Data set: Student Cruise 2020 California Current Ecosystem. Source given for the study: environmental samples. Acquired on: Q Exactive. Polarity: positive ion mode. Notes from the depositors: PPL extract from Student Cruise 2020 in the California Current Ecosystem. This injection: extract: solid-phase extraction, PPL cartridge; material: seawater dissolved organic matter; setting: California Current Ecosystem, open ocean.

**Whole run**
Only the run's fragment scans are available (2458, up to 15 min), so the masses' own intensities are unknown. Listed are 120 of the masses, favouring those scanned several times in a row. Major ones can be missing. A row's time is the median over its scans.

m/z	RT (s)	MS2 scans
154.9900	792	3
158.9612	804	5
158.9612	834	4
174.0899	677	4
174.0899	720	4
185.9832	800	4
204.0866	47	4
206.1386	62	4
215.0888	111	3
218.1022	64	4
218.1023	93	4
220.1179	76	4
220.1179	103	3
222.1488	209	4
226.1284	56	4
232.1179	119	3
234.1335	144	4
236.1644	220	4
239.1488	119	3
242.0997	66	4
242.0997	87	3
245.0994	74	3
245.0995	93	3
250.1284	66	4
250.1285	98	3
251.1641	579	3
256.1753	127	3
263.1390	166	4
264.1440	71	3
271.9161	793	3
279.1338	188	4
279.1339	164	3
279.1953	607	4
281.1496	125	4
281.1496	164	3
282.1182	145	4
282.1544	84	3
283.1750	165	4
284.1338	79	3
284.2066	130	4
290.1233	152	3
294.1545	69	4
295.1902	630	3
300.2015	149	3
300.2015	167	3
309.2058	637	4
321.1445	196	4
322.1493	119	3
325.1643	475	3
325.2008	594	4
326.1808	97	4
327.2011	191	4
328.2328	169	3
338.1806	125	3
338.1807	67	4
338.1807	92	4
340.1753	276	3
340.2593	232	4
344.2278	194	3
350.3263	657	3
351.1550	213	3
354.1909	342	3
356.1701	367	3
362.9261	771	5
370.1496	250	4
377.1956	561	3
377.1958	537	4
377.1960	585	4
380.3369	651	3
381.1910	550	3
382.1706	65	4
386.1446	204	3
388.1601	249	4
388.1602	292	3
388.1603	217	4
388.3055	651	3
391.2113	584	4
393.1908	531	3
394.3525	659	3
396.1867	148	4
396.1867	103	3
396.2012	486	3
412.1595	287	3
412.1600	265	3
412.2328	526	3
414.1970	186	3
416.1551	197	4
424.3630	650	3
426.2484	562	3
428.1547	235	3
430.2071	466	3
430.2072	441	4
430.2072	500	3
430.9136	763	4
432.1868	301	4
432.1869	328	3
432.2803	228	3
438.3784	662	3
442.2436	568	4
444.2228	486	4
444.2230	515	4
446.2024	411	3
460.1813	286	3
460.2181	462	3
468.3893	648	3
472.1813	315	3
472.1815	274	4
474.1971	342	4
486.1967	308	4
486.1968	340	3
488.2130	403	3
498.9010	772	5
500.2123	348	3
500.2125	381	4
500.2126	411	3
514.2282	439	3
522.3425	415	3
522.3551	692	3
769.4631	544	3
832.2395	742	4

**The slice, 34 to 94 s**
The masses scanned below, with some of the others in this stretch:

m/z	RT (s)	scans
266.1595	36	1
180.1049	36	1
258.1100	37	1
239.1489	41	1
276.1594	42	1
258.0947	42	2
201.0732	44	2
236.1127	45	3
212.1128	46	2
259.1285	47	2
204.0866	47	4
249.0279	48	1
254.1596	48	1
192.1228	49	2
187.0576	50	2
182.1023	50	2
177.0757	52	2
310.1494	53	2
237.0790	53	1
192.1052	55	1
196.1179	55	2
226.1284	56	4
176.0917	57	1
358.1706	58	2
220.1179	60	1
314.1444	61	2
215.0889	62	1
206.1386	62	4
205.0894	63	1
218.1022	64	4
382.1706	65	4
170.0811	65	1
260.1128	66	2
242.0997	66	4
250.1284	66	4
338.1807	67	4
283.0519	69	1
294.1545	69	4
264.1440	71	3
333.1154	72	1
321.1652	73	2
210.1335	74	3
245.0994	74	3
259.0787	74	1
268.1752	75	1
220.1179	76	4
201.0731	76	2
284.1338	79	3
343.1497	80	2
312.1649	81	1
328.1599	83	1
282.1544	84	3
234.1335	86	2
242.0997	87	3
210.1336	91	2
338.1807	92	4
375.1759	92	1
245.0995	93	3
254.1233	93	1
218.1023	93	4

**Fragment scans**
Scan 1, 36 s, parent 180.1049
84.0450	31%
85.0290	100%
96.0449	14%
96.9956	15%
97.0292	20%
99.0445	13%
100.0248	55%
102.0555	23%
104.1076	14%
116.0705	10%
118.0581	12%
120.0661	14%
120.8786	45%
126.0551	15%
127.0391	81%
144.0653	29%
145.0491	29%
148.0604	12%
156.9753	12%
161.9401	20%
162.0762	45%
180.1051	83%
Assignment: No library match. No confident formula. By mass alone: 104.1076 C5H14NO+.

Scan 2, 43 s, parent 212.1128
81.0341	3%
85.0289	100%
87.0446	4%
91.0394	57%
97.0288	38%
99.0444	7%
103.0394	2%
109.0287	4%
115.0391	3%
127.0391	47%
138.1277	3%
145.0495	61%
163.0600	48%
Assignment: Tentatively Methyl beta-galactoside, COC1OC(CO)C(O)C(O)C1O or a related isomer (C7H14O6, [M+NH4]+). Confidence 0.51.
Annotated peaks: 163.0600 C6H11O5+; 145.0495 C6H9O4+; 127.0391 C6H7O3+; 99.0444 C5H7O2+; 97.0288 C5H5O2+; 91.0394 C3H7O3+; 87.0446 C4H7O2+; 85.0289 C4H5O2+

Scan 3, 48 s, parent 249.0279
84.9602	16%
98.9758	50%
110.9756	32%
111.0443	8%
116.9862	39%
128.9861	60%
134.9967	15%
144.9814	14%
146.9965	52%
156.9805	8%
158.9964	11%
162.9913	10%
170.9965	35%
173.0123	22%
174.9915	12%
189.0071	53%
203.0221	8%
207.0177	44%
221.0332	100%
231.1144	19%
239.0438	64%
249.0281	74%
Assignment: Reads as calcium adduct ion (CaC7H13O7+). Confidence 0.84.

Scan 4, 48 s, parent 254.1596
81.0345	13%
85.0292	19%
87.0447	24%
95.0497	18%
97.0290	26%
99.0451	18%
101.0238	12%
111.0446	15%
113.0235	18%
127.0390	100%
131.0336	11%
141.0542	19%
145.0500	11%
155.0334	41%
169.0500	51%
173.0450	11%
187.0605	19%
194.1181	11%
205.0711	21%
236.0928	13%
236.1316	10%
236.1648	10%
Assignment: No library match. No confident formula. By mass alone: 95.0497 C6H7O+.

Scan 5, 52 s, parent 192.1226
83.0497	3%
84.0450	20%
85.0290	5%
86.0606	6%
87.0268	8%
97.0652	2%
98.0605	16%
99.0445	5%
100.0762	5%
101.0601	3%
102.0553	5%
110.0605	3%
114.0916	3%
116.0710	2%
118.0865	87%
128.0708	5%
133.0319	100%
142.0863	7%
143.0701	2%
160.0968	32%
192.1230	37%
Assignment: Likely formula C8H17NO4 ([M+H]+, ion C8H18NO4+). Confidence 0.92.
Annotated peaks: 192.1230 precursor; 160.0968 C7H14NO3+ loss of CH4O; 142.0863 C7H12NO2+; 128.0708 C6H10NO2+; 118.0865 C5H12NO2+ loss of C3H6O2; 102.0553 C4H8NO2+ loss of C4H10O2; 100.0762 C5H10NO+ loss of C3H8O3; 99.0445 C5H7O2+; 98.0605 C5H8NO+; 86.0606 C4H8NO+; 85.0290 C4H5O2+; 84.0450 C4H6NO+

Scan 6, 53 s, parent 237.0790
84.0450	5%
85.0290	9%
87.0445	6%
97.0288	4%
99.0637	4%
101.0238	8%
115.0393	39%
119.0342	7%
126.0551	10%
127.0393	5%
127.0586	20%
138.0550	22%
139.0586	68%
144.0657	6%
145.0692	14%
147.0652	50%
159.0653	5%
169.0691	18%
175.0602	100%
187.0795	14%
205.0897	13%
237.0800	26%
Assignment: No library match. No confident formula. By mass alone: 119.0342 C4H7O4+, 115.0393 C5H7O3+, 101.0238 C4H5O3+, 87.0445 C4H7O2+, 85.0290 C4H5O2+, 84.0450 C4H6NO+.

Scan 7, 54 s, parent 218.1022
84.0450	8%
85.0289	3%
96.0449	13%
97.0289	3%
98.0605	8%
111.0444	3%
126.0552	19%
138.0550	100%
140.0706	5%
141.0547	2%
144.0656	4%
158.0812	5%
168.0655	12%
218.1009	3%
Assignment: Tentatively COC1C(CO)OC(O)C(NC(C)=O)C1O or a related isomer (C9H17NO6, [M+H-H2O]+). Confidence 0.50. Class: Organooxygen compounds.
Chance of each structure for C9H17NO6 [M+H-H2O]+: COC1C(CO)OC(O)C(NC(C)=O)C1O, p=0.16; COC1C(O)C(CO)OC(O)C1NC(C)=O, p=0.16; COCC1OC(O)C(NC(C)=O)C(O)C1O, p=0.09; Methyl 2-acetamido-2-deoxy-glucopyranoside, COC1OC(CO)C(O)C(O)C1NC(C)=O, p=0.07; not listed, p=0.52
Annotated peaks: 218.1009 precursor; 168.0655 C8H10NO3+; 158.0812 C7H12NO3+ loss of C2H4O2; 144.0656 C6H10NO3+ loss of C3H6O2; 140.0706 C7H10NO2+ loss of C2H6O3; 138.0550 C7H8NO2+; 126.0552 C6H8NO2+ loss of C3H8O3; 98.0605 C5H8NO+; 96.0449 C5H6NO+; 84.0450 C4H6NO+

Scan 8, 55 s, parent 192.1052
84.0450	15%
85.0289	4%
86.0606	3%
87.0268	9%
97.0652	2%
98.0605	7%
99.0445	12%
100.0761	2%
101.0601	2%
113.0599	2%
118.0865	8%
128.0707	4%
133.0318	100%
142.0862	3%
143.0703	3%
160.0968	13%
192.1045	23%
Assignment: Tentative composition C8H18NO2S+. Confidence 0.85.
Annotated peaks: 192.1045 precursor; 133.0318 C5H9O2S+ loss of C3H9N; 118.0865 C5H12NO2+ loss of C3H6S; 99.0445 C5H7O2+; 98.0605 C5H8NO+; 87.0268 C4H7S+; 84.0450 C4H6NO+

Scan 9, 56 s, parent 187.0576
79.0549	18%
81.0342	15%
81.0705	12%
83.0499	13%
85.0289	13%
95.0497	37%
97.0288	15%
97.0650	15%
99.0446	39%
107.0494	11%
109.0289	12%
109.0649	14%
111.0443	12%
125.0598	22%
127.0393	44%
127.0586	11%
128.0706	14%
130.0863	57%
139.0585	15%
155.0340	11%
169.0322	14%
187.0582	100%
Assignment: Likely formula C6H12O5 ([M+Na]+, ion C6H12NaO5+).

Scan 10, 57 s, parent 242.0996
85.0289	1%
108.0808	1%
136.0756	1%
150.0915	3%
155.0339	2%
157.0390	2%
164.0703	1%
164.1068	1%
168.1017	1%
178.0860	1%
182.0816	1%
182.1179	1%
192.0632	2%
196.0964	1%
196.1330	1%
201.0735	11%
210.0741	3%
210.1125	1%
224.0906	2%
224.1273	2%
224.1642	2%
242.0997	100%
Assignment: Tentative composition C9H17NNaO5+. Confidence 0.76.
Annotated peaks: 242.0997 precursor; 224.0906 C9H15NNaO4+ loss of H2O; 210.0741 C8H13NNaO4+ loss of CH4O; 201.0735 C7H14NaO5+ loss of C2H3N; 182.0816 C9H12NO3+; 168.1017 C9H14NO2+; 164.0703 C9H10NO2+; 155.0339 C7H7O4+; 150.0915 C9H12NO+; 136.0756 C8H10NO+; 108.0808 C7H10N+; 85.0289 C4H5O2+

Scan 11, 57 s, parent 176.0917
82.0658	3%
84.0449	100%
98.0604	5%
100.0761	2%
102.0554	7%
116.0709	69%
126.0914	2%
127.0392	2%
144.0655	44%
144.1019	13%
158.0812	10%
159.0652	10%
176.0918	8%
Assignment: [M+H]+ of C7H13NO4; best candidate, uncertain: dimethyl 2-aminopentanedioate, COC(=O)CCC(N)C(=O)OC. Confidence 0.70. Class: Carboxylic acids and derivatives.
Chance of each structure for C7H13NO4 [M+H]+: dimethyl 2-aminopentanedioate, COC(=O)CCC(N)C(=O)OC, p=0.70; not listed, p=0.30
Annotated peaks: 176.0918 precursor; 159.0652 C7H11O4+ loss of NH3; 158.0812 C7H12NO3+ loss of H2O; 144.0655 C6H10NO3+ loss of CH4O; 116.0709 C5H10NO2+ loss of C2H4O2; 102.0554 C4H8NO2+ loss of C3H6O2; 98.0604 C5H8NO+ loss of C2H6O3; 84.0449 C4H6NO+ loss of C3H8O3

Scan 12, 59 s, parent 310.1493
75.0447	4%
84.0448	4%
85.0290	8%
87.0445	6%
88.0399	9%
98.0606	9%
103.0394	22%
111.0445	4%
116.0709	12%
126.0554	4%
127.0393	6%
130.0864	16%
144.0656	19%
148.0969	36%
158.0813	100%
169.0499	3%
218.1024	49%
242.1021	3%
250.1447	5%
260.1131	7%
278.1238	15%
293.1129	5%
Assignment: Likely formula C12H23NO8 ([M+H]+, ion C12H24NO8+). Confidence 0.90.
Chance of each structure for C12H23NO8 [M+H]+: COC1OC(CC2(CO)NCC(O)C2O)C(O)C(O)C1O, p=0.07; COC1OC(CN2CC(O)C(O)C2CO)C(O)C(O)C1O, p=0.05; not listed, p=0.88
Annotated peaks: 278.1238 C11H20NO7+ loss of CH4O; 260.1131 C11H18NO6+; 218.1024 C9H16NO5+ loss of C3H8O3; 158.0813 C7H12NO3+; 148.0969 C6H14NO3+; 144.0656 C6H10NO3+; 130.0864 C6H12NO2+; 127.0393 C6H7O3+; 116.0709 C5H10NO2+; 111.0445 C6H7O2+; 103.0394 C4H7O3+; 98.0606 C5H8NO+; 88.0399 C3H6NO2+; 87.0445 C4H7O2+; 85.0290 C4H5O2+

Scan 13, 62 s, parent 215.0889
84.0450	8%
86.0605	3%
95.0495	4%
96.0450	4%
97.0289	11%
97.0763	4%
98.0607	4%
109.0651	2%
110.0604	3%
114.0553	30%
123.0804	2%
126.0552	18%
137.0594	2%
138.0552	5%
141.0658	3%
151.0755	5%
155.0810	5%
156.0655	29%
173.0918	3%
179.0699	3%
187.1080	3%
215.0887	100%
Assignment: Tentative composition C8H16NaO5+. A better scan would help confirm this.

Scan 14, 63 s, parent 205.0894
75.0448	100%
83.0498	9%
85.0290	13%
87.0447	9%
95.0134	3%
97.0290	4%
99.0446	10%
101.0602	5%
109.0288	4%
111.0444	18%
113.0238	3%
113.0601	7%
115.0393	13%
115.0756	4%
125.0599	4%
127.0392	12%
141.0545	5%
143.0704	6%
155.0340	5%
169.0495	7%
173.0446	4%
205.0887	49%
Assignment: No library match. Ranked ion formulas (unconfirmed): C9H17O3S+, score 0.73. Under C9H17O3S+: fragment formulas: 143.0704 C7H11O3+, 141.0545 C7H9O3+, 127.0392 C6H7O3+, 115.0393 C5H7O3+, 113.0601 C6H9O2+, 111.0444 C6H7O2+, 101.0602 C5H9O2+, 99.0446 C5H7O2+, 97.0290 C5H5O2+, 87.0447 C4H7O2+, 85.0290 C4H5O2+, 83.0498 C5H7O+, 75.0448 C3H7O2+.

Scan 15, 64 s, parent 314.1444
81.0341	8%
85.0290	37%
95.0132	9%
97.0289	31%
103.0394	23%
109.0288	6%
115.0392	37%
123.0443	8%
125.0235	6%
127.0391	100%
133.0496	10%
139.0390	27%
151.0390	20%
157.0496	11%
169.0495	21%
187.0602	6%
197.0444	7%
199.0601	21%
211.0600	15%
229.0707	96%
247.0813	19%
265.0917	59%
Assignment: Tentatively COC(=O)C1(OC)CC(O)C(O)C(C(O)C(O)CO)O1 or a related isomer (C11H20O9, [M+NH4]+). Confidence 0.50. Class: Organooxygen compounds.
Chance of each structure for C11H20O9 [M+NH4]+: COC(=O)C1(OC)CC(O)C(O)C(C(O)C(O)CO)O1, p=0.20; not listed, p=0.80
Annotated peaks: 265.0917 C10H17O8+; 247.0813 C10H15O7+; 229.0707 C10H13O6+; 211.0600 C10H11O5+; 199.0601 C9H11O5+; 197.0444 C9H9O5+; 187.0602 C8H11O5+; 169.0495 C8H9O4+; 157.0496 C7H9O4+; 151.0390 C8H7O3+; 139.0390 C7H7O3+; 133.0496 C5H9O4+; 127.0391 C6H7O3+; 125.0235 C6H5O3+; 123.0443 C7H7O2+; 115.0392 C5H7O3+; 109.0288 C6H5O2+; 103.0394 C4H7O3+; 97.0289 C5H5O2+; 95.0132 C5H3O2+; 85.0290 C4H5O2+; 81.0341 C5H5O+

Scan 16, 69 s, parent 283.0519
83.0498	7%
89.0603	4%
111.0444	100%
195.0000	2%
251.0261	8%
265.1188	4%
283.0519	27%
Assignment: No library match. Ranked ion formulas (unconfirmed): C17H12ClO2+, score 0.86. Under C17H12ClO2+: fragment formulas: 251.0261 C16H8ClO+, 111.0444 C6H7O2+, 83.0498 C5H7O+.

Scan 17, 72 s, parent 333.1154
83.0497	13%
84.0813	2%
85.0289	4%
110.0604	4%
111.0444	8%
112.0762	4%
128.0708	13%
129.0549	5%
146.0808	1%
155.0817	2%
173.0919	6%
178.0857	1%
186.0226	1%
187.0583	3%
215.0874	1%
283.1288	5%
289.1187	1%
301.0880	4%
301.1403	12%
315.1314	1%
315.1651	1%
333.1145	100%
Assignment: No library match. No confident formula. Mass differences fit C6H10O4 to 187.0583. By mass alone: 155.0817 C7H11N2O2+, 129.0549 C6H9O3+, 128.0708 C6H10NO2+, 112.0762 C6H10NO+, 111.0444 C6H7O2+, 110.0604 C6H8NO+, 85.0289 C4H5O2+, 84.0813 C5H10N+, 83.0497 C5H7O+.

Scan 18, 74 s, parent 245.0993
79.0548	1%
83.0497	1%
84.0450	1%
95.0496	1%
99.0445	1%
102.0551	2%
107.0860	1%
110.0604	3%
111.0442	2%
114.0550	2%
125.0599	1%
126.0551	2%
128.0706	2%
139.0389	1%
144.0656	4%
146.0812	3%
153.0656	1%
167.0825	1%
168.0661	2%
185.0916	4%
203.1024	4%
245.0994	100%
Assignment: Tentative composition C9H18NaO6+. A better scan would help confirm this.

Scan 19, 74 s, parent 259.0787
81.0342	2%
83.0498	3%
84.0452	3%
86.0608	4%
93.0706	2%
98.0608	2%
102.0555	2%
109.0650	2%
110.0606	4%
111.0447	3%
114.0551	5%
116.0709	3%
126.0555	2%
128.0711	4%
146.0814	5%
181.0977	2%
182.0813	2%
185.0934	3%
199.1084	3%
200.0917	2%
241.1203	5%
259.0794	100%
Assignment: The ion is C9H16NaO7+. This ion alone may not settle the call.

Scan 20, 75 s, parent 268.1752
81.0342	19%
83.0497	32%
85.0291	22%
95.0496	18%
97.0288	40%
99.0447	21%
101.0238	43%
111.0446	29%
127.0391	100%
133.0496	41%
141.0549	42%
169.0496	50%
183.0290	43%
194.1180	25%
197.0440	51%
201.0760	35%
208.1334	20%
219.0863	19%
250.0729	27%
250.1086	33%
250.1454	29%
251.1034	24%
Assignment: Tentative composition C11H26NO6+. The call may need more than this one scan.

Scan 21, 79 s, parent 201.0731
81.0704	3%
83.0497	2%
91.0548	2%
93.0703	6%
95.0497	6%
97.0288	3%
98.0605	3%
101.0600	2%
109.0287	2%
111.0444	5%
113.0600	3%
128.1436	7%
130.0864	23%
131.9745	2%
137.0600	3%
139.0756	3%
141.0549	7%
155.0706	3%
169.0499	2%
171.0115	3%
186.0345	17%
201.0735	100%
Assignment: Likely formula C7H14O5 ([M+Na]+, ion C7H14NaO5+).

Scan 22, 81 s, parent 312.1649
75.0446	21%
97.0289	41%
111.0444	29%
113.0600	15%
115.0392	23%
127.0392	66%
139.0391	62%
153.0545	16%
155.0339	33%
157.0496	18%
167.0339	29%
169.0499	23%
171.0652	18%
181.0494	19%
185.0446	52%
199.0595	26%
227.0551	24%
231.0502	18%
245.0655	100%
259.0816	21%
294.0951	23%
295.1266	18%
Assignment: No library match. No confident formula. By mass alone: 127.0392 C6H7O3+, 115.0392 C5H7O3+, 113.0600 C6H9O2+, 111.0444 C6H7O2+, 97.0289 C5H5O2+, 75.0446 C3H7O2+.

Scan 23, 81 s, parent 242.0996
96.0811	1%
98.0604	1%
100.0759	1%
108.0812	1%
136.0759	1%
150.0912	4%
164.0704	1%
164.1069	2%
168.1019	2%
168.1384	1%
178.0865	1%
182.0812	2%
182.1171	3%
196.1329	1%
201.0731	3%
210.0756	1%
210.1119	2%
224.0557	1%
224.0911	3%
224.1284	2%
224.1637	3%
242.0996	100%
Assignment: Tentative composition C9H17NNaO5+. A better scan would help confirm this.

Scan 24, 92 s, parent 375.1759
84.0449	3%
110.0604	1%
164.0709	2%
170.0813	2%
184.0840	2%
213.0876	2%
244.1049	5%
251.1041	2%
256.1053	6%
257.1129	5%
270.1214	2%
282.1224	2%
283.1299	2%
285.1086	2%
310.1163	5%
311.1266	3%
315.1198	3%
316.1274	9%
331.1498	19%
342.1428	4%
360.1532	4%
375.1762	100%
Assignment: Likely formula C16H26N2O8 ([M+H]+, ion C16H27N2O8+). Confidence 0.88.
Annotated peaks: 375.1762 precursor; 360.1532 C15H24N2O8+•; 342.1428 C15H22N2O7+•; 331.1498 C14H23N2O7+ loss of C2H4O; 316.1274 C13H20N2O7+•; 315.1198 C13H19N2O7+ loss of C3H8O; 310.1163 C14H18N2O6+•; 285.1086 C12H17N2O6+ loss of C4H10O2; 283.1299 C13H19N2O5+ loss of C3H8O3; 270.1214 C12H18N2O5+•; 256.1053 C11H16N2O5+•; 213.0876 C9H13N2O4+; 184.0840 C8H12N2O3+•; 170.0813 C8H12NO3+; 164.0709 C9H10NO2+; 110.0604 C6H8NO+; 84.0449 C4H6NO+

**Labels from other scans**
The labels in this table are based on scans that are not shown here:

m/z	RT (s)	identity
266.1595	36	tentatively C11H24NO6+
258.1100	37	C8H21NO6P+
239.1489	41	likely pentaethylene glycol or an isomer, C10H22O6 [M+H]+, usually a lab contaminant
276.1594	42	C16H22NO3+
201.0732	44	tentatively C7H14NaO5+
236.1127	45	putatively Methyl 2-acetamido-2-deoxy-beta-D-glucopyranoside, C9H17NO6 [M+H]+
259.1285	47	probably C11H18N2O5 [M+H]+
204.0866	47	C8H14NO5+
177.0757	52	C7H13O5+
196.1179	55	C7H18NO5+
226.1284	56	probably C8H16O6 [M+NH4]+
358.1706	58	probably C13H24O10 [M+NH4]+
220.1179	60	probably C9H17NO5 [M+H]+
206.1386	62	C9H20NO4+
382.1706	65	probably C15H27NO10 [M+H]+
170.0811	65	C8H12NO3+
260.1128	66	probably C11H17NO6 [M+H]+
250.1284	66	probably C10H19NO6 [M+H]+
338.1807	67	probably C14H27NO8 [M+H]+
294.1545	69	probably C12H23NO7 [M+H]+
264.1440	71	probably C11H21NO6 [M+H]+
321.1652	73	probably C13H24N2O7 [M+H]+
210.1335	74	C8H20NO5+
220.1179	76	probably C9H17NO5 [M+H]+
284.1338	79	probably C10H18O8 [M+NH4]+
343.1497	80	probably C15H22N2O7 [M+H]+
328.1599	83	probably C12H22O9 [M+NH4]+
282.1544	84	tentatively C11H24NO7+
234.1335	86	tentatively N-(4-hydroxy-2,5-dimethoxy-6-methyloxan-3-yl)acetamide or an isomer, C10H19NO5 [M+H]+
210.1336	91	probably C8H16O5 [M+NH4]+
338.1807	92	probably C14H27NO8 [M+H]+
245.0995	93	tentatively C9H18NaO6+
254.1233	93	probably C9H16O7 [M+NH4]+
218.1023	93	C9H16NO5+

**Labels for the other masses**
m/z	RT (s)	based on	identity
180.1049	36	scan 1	unknown
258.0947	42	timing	probably [M+Na]+ of the molecule that gives 236.1127 (C9H17NO6)
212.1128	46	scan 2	tentatively Methyl beta-galactoside or an isomer, C7H14O6 [M+NH4]+
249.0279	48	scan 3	probably a calcium adduct ion
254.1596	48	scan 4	unknown
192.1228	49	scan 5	probably C8H17NO4 [M+H]+
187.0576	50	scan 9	probably C6H12O5 [M+Na]+
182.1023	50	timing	probably [M+NH4]+ of the molecule that gives 187.0576 (C6H12O5)
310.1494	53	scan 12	probably C12H23NO8 [M+H]+
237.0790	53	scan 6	unknown
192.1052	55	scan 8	tentatively C8H18NO2S+
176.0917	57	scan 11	tentatively dimethyl 2-aminopentanedioate, C7H13NO4 [M+H]+
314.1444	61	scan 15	tentatively COC(=O)C1(OC)CC(O)C(O)C(C(O)C(O)CO)O1 or an isomer, C11H20O9 [M+NH4]+
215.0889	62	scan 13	tentatively C8H16NaO5+
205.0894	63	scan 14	unknown
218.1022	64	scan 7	tentatively COC1C(CO)OC(O)C(NC(C)=O)C1O or an isomer, C9H17NO6 [M+H-H2O]+
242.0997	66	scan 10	tentatively C9H17NNaO5+
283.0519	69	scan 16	unknown
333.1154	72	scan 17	unknown
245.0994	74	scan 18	tentatively C9H18NaO6+
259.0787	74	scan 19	probably C9H16NaO7+
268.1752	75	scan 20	tentatively C11H26NO6+
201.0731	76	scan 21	probably C7H14O5 [M+Na]+
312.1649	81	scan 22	unknown
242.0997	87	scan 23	tentatively C9H17NNaO5+
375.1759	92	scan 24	probably C16H26N2O8 [M+H]+

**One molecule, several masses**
- At 45 s, 2 masses probably come from one molecule, putatively Methyl 2-acetamido-2-deoxy-beta-D-glucopyranoside (C9H17NO6): 236.1127 [M+H]+ and 258.0947 [M+Na]+.
- At 50 s, 2 masses probably come from one molecule, C6H12O5: 187.0576 [M+Na]+ and 182.1023 [M+NH4]+.